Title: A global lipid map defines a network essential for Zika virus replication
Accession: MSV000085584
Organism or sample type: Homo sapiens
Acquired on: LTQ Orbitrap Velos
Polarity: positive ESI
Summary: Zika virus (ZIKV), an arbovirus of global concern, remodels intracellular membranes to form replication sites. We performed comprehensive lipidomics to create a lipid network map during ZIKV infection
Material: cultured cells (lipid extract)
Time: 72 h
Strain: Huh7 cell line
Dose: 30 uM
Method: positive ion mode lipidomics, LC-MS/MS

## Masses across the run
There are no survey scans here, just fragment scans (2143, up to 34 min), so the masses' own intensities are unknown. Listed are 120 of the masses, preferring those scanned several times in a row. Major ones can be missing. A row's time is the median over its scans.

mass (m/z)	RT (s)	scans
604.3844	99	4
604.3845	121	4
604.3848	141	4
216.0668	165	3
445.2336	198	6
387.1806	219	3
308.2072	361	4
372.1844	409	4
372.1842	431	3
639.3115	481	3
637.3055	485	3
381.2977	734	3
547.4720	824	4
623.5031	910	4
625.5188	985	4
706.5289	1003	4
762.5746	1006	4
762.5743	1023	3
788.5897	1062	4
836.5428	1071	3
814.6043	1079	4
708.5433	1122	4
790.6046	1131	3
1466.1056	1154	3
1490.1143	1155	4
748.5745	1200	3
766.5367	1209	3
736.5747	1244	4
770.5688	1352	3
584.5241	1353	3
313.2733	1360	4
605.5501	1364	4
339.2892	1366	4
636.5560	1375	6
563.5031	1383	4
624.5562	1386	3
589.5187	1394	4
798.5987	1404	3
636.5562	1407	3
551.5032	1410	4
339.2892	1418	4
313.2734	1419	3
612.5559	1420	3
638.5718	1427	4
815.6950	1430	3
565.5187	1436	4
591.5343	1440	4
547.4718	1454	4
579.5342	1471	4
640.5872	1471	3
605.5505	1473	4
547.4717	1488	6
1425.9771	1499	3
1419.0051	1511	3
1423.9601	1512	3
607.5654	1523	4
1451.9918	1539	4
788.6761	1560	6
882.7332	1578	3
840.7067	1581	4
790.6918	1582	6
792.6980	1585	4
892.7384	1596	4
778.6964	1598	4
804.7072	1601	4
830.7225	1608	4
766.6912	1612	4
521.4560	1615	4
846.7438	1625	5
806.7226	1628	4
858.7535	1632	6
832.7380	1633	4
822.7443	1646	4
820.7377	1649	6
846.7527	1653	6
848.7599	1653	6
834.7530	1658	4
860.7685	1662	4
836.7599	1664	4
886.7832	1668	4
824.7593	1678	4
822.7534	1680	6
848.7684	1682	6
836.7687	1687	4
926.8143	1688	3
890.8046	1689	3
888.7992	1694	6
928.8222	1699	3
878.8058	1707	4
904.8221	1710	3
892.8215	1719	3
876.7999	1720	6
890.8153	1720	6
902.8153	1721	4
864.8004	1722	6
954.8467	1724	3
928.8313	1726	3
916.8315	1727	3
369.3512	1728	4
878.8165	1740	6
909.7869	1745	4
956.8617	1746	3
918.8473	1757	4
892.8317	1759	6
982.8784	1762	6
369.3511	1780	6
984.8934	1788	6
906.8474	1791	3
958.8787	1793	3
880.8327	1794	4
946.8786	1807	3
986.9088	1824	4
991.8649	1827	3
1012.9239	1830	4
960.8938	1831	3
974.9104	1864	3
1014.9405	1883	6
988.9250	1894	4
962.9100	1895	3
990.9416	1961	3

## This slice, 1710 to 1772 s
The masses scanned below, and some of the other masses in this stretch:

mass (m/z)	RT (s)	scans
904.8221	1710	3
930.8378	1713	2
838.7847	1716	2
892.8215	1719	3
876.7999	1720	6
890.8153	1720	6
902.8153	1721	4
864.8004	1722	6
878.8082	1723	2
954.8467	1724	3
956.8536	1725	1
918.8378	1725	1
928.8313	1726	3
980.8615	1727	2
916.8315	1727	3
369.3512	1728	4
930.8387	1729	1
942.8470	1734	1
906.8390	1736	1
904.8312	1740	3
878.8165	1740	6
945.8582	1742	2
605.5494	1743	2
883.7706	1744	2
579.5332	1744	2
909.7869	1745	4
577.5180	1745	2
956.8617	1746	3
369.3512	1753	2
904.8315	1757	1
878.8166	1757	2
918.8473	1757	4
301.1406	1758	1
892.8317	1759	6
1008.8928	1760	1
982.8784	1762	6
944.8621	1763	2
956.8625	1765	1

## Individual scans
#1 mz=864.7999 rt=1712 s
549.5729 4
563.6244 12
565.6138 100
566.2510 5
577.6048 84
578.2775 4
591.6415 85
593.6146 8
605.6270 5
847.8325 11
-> The ion is C54H106NO6+. A better scan would help confirm this.

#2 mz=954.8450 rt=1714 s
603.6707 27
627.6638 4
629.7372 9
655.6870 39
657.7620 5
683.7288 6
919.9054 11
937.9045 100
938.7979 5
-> Ion formula probably C61H112NO6+. A better scan would help confirm this. Some main peaks are unassigned, so the spectrum may be mixed.

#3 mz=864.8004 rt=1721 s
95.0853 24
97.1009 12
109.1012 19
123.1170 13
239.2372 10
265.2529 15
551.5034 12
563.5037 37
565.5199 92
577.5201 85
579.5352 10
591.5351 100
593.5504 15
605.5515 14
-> Level 3: TG 51:1 | C54H102O6 | [M+NH4]+.
Peak formulas, by exact mass:
- 95.0853 C7H11+
- 97.1009 C7H13+
- 109.1012 C8H13+
- 123.1170 C9H15+
- 239.2372 C16H31O+
- 265.2529 C18H33O+
- 551.5034 C35H67O4+
- 563.5037 C36H67O4+
- 565.5199 C36H69O4+
- 577.5201 C37H69O4+
- 579.5352 C37H71O4+
- 591.5351 C38H71O4+
- 593.5504 C38H73O4+
- 605.5515 C39H73O4+

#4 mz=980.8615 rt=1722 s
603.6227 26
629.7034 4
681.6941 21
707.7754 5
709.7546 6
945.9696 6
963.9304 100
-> Ion formula probably C63H114NO6+. Some main peaks are unassigned, so the spectrum may be mixed.

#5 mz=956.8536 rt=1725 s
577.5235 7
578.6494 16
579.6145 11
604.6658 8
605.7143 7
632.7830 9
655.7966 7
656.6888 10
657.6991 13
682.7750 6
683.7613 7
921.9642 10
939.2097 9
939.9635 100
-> Ion formula probably C61H112NO6+. The selected precursor is its M+2 isotope peak.

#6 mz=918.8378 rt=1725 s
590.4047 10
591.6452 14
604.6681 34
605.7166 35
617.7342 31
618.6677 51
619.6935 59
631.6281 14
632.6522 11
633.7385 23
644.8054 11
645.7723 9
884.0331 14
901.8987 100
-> The ion is C58H110NO6+. The selected precursor is its M+2 isotope peak.

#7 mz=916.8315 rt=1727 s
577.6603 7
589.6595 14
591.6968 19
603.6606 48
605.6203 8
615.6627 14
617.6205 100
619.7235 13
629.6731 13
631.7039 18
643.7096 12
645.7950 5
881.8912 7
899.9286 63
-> The ion is C58H110NO6+.

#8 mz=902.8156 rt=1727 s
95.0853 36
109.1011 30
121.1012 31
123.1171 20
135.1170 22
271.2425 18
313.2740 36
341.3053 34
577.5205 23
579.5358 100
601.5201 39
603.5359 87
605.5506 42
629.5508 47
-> [M+NH4]+ of TG 54:3, C57H104O6 (rule-based lipid annotation).
Peak formulas, by exact mass:
- 95.0853 C7H11+
- 109.1011 C8H13+
- 121.1012 C9H13+
- 123.1171 C9H15+
- 135.1170 C10H15+
- 271.2425 C20H31+
- 313.2740 C19H37O3+
- 341.3053 C21H41O3+
- 577.5205 C37H69O4+
- 579.5358 C37H71O4+
- 601.5201 C39H69O4+
- 603.5359 C39H71O4+
- 605.5506 C39H73O4+
- 629.5508 C41H73O4+

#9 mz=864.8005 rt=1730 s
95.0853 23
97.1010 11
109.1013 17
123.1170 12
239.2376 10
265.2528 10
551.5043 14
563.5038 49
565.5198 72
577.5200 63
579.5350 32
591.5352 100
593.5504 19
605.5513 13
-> [M+NH4]+ of TG 51:1, C54H102O6 (rule-based lipid annotation).
Peak formulas, by exact mass:
- 95.0853 C7H11+
- 97.1010 C7H13+
- 109.1013 C8H13+
- 123.1170 C9H15+
- 239.2376 C16H31O+
- 265.2528 C18H33O+
- 551.5043 C35H67O4+
- 563.5038 C36H67O4+
- 565.5198 C36H69O4+
- 577.5200 C37H69O4+
- 579.5350 C37H71O4+
- 591.5352 C38H71O4+
- 593.5504 C38H73O4+
- 605.5513 C39H73O4+

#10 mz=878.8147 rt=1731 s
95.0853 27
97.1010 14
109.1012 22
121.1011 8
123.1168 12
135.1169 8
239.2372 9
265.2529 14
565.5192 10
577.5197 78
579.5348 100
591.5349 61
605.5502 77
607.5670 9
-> Lipid: TG 52:1 (C55H104O6, [M+NH4]+).
Peak formulas, by exact mass:
- 95.0853 C7H11+
- 97.1010 C7H13+
- 109.1012 C8H13+
- 121.1011 C9H13+
- 123.1168 C9H15+
- 135.1169 C10H15+
- 239.2372 C16H31O+
- 265.2529 C18H33O+
- 565.5192 C36H69O4+
- 577.5197 C37H69O4+
- 579.5348 C37H71O4+
- 591.5349 C38H71O4+
- 605.5502 C39H73O4+
- 607.5670 C39H75O4+

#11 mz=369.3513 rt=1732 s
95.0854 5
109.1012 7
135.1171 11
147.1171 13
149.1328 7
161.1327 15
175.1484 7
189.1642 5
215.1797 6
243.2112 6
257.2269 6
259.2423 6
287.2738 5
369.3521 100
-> The ion is C27H45+. Likely class: Steroids and steroid derivatives.
Peak formulas, by exact mass:
- 95.0854 C7H11+
- 109.1012 C8H13+
- 135.1171 C10H15+
- 147.1171 C11H15+
- 149.1328 C11H17+
- 161.1327 C12H17+
- 175.1484 C13H19+
- 189.1642 C14H21+
- 215.1797 C16H23+
- 243.2112 C18H27+
- 257.2269 C19H29+
- 259.2423 C19H31+
- 287.2738 C21H35+ loss of C6H10
- 369.3521 precursor

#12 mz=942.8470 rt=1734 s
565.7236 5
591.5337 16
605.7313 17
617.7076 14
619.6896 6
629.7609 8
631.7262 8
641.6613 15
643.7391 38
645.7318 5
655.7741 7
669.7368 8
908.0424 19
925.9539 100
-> Ion formula probably C60H112NO6+. Some main peaks are unassigned, so the spectrum may be mixed.

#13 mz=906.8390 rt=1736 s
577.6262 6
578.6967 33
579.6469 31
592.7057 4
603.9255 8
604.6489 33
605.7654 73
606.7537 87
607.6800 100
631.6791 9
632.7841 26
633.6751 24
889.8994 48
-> Ion formula probably C57H110NO6+. The selected precursor is its M+2 isotope peak.

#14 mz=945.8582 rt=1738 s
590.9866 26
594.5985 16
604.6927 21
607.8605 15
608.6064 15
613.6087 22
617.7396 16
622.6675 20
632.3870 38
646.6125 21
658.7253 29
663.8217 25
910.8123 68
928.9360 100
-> The ion is C59H113N2O6+. This ion alone may not settle the call.

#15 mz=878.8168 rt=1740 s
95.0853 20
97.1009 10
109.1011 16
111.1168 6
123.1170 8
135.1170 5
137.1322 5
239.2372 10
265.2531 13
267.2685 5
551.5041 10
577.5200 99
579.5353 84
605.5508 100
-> Lipid: TG 52:1 (C55H104O6, [M+NH4]+).
Peak formulas, by exact mass:
- 95.0853 C7H11+
- 97.1009 C7H13+
- 109.1011 C8H13+
- 111.1168 C8H15+
- 123.1170 C9H15+
- 135.1170 C10H15+
- 137.1322 C10H17+
- 239.2372 C16H31O+
- 265.2531 C18H33O+
- 267.2685 C18H35O+
- 551.5041 C35H67O4+
- 577.5200 C37H69O4+
- 579.5353 C37H71O4+
- 605.5508 C39H73O4+

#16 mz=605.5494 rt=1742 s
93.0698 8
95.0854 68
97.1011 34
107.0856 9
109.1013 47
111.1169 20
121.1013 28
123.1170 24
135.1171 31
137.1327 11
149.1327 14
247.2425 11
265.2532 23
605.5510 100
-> The ion is C39H73O4+.
Peak formulas, by exact mass:
- 93.0698 C7H9+
- 95.0854 C7H11+
- 97.1011 C7H13+
- 107.0856 C8H11+
- 109.1013 C8H13+
- 111.1169 C8H15+
- 121.1013 C9H13+
- 123.1170 C9H15+
- 135.1171 C10H15+
- 137.1327 C10H17+
- 149.1327 C11H17+
- 247.2425 C18H31+
- 265.2532 C18H33O+
- 605.5510 precursor

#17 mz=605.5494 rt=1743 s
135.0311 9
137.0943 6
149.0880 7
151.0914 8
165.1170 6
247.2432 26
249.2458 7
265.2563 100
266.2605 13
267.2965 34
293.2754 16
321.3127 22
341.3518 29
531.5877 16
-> Ion formula probably C39H73O4+. Some main peaks are unassigned, so the spectrum may be mixed.

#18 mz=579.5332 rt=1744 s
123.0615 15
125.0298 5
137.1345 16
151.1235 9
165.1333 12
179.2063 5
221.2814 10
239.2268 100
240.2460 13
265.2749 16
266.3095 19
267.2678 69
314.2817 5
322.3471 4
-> The ion is C37H71O4+. A better scan would help confirm this.

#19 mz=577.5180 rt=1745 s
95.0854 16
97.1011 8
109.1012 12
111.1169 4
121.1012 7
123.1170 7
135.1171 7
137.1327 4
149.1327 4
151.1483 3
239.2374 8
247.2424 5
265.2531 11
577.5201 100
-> The ion is C37H69O4+. Likely class: Glycerolipids.
Peak formulas, by exact mass:
- 95.0854 C7H11+
- 97.1011 C7H13+
- 109.1012 C8H13+
- 111.1169 C8H15+
- 121.1012 C9H13+
- 123.1170 C9H15+
- 135.1171 C10H15+
- 137.1327 C10H17+
- 149.1327 C11H17+
- 151.1483 C11H19+
- 239.2374 C16H31O+
- 247.2424 C18H31+
- 265.2531 C18H33O+
- 577.5201 precursor

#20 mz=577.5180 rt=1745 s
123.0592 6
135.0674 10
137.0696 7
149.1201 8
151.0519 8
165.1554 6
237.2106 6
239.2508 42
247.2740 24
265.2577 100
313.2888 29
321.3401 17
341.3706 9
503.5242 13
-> Ion formula probably C37H69O4+. Some main peaks are unassigned, so the spectrum may be mixed.

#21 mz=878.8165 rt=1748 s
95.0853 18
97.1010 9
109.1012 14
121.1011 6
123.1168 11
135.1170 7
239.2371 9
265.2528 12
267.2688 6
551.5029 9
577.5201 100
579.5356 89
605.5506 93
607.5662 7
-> Lipid: TG 52:1 (C55H104O6, [M+NH4]+). Only the total of carbons and double bonds is known.
Peak formulas, by exact mass:
- 95.0853 C7H11+
- 97.1010 C7H13+
- 109.1012 C8H13+
- 121.1011 C9H13+
- 123.1168 C9H15+
- 135.1170 C10H15+
- 239.2371 C16H31O+
- 265.2528 C18H33O+
- 267.2688 C18H35O+
- 551.5029 C35H67O4+
- 577.5201 C37H69O4+
- 579.5356 C37H71O4+
- 605.5506 C39H73O4+
- 607.5662 C39H75O4+

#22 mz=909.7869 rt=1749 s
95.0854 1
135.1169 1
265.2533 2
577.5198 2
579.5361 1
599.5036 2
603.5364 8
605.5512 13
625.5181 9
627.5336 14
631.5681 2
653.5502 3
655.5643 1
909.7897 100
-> Likely formula C57H106O6 ([M+Na]+, ion C57H106NaO6+).
Peak formulas, by exact mass:
- 95.0854 C7H11+
- 135.1169 C10H15+
- 265.2533 C18H33O+
- 577.5198 C37H69O4+
- 579.5361 C37H71O4+
- 603.5364 C39H71O4+
- 605.5512 C39H73O4+
- 625.5181 C39H70NaO4+
- 631.5681 C41H75O4+
- 653.5502 C41H74NaO4+
- 909.7897 precursor

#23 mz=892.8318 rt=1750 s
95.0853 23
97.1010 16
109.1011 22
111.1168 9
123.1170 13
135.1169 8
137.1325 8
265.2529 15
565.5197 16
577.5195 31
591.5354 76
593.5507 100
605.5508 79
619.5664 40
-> triacylglycerol; TG 53:1; C56H106O6; [M+NH4]+.
Peak formulas, by exact mass:
- 95.0853 C7H11+
- 97.1010 C7H13+
- 109.1011 C8H13+
- 111.1168 C8H15+
- 123.1170 C9H15+
- 135.1169 C10H15+
- 137.1325 C10H17+
- 265.2529 C18H33O+
- 565.5197 C36H69O4+
- 577.5195 C37H69O4+
- 591.5354 C38H71O4+
- 593.5507 C38H73O4+
- 605.5508 C39H73O4+
- 619.5664 C40H75O4+

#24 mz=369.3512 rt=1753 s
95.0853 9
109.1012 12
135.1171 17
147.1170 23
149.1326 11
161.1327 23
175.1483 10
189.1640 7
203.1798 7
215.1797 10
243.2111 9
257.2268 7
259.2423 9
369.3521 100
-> The ion is C27H45+.
Peak formulas, by exact mass:
- 95.0853 C7H11+
- 109.1012 C8H13+
- 135.1171 C10H15+
- 147.1170 C11H15+
- 149.1326 C11H17+
- 161.1327 C12H17+
- 175.1483 C13H19+
- 189.1640 C14H21+
- 203.1798 C15H23+
- 215.1797 C16H23+
- 243.2111 C18H27+
- 257.2268 C19H29+
- 259.2423 C19H31+
- 369.3521 precursor

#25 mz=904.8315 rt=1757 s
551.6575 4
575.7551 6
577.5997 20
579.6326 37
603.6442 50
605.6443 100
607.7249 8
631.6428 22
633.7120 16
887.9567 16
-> Ion formula probably C57H110NO6+.

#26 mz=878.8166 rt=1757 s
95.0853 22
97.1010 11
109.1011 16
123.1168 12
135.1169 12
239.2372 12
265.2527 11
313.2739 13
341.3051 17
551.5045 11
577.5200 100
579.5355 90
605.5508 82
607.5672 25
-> triacylglycerol; TG 52:1; C55H104O6; [M+NH4]+.
Peak formulas, by exact mass:
- 95.0853 C7H11+
- 97.1010 C7H13+
- 109.1011 C8H13+
- 123.1168 C9H15+
- 135.1169 C10H15+
- 239.2372 C16H31O+
- 265.2527 C18H33O+
- 313.2739 C19H37O3+
- 341.3051 C21H41O3+
- 551.5045 C35H67O4+
- 577.5200 C37H69O4+
- 579.5355 C37H71O4+
- 605.5508 C39H73O4+
- 607.5672 C39H75O4+

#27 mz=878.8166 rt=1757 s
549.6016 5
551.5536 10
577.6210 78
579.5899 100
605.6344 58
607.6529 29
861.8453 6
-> Ion formula probably C55H108NO6+. A better scan would help confirm this.

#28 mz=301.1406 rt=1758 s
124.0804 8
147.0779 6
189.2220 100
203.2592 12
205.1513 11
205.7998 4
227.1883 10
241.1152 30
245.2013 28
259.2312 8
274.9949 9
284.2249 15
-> Ion formula probably C16H22NaO4+. A better scan would help confirm this. Some main peaks are unassigned, so the spectrum may be mixed.

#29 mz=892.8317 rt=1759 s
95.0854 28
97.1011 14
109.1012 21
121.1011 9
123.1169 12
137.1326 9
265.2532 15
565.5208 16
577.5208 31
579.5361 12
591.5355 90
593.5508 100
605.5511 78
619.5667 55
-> Level 3: TG 53:1 | C56H106O6 | [M+NH4]+.
Peak formulas, by exact mass:
- 95.0854 C7H11+
- 97.1011 C7H13+
- 109.1012 C8H13+
- 121.1011 C9H13+
- 123.1169 C9H15+
- 137.1326 C10H17+
- 265.2532 C18H33O+
- 565.5208 C36H69O4+
- 577.5208 C37H69O4+
- 579.5361 C37H71O4+
- 591.5355 C38H71O4+
- 593.5508 C38H73O4+
- 605.5511 C39H73O4+
- 619.5667 C40H75O4+

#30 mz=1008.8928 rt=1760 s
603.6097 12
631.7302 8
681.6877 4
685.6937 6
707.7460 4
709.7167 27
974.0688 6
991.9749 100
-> Ion formula probably C65H118NO6+. Some main peaks are unassigned, so the spectrum may be mixed.

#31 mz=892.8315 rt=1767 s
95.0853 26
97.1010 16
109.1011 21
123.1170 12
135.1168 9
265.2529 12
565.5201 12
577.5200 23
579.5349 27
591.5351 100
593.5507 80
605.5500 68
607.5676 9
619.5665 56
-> [M+NH4]+ of TG 53:1, C56H106O6 (rule-based lipid annotation).
Peak formulas, by exact mass:
- 95.0853 C7H11+
- 97.1010 C7H13+
- 109.1011 C8H13+
- 123.1170 C9H15+
- 135.1168 C10H15+
- 265.2529 C18H33O+
- 565.5201 C36H69O4+
- 577.5200 C37H69O4+
- 579.5349 C37H71O4+
- 591.5351 C38H71O4+
- 593.5507 C38H73O4+
- 605.5500 C39H73O4+
- 607.5676 C39H75O4+
- 619.5665 C40H75O4+

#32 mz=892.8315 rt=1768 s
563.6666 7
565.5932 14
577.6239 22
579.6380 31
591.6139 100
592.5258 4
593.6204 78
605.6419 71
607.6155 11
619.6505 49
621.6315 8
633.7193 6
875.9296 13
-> Ion formula probably C56H110NO6+.

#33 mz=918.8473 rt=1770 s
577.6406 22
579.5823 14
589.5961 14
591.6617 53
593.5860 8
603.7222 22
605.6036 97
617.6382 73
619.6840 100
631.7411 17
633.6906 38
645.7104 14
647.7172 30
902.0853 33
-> Ion formula probably C58H112NO6+.

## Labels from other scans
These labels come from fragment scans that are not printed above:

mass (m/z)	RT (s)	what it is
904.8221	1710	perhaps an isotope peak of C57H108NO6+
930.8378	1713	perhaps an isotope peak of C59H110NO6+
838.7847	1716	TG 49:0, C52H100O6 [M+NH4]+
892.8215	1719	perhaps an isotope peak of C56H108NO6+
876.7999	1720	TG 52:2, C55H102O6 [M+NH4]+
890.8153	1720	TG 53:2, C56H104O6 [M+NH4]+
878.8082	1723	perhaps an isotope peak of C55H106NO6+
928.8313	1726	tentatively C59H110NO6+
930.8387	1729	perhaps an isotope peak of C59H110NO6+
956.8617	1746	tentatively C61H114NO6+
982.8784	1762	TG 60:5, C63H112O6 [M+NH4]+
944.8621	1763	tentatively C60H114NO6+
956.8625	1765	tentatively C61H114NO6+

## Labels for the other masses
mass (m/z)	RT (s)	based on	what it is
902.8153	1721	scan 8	TG 54:3, C57H104O6 [M+NH4]+
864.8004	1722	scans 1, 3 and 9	TG 51:1, C54H102O6 [M+NH4]+
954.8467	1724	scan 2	tentatively C61H112NO6+ (the spectrum may be mixed)
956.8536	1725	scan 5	perhaps an isotope peak of C61H112NO6+
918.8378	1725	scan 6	perhaps an isotope peak of C58H110NO6+
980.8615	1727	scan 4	tentatively C63H114NO6+ (the spectrum may be mixed)
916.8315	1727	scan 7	probably C58H110NO6+
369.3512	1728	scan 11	C27H45+
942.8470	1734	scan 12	tentatively C60H112NO6+ (the spectrum may be mixed)
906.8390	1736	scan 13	perhaps an isotope peak of C57H110NO6+
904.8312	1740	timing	probably [M+NH4]+ of the molecule that gives 909.7869 (C57H106O6)
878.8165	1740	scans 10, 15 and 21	TG 52:1, C55H104O6 [M+NH4]+
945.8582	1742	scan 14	probably C59H113N2O6+
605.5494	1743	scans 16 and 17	C39H73O4+
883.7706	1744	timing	probably [M+Na]+ of the molecule that gives 878.8165 (TG 52:1)
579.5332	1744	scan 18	probably C37H71O4+
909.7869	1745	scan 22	probably C57H106O6 [M+Na]+
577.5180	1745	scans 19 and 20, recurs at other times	C37H69O4+ (perhaps background, or a peak's tail)
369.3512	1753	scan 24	C27H45+
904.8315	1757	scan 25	tentatively C57H110NO6+
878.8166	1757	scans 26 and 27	TG 52:1, C55H104O6 [M+NH4]+
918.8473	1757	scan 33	tentatively C58H112NO6+
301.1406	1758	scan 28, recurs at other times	tentatively C16H22NaO4+ (the spectrum may be mixed) (perhaps background, or a peak's tail)
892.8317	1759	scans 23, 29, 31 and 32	TG 53:1, C56H106O6 [M+NH4]+
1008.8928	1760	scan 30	tentatively C65H118NO6+ (the spectrum may be mixed)

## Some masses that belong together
- At 1740 s, 2 masses probably come from one molecule, TG 52:1 (C55H104O6): 878.8165 [M+NH4]+ and 883.7706 [M+Na]+.
- At 1745 s, 2 masses probably come from one molecule, C57H106O6: 909.7869 [M+Na]+ and 904.8312 [M+NH4]+.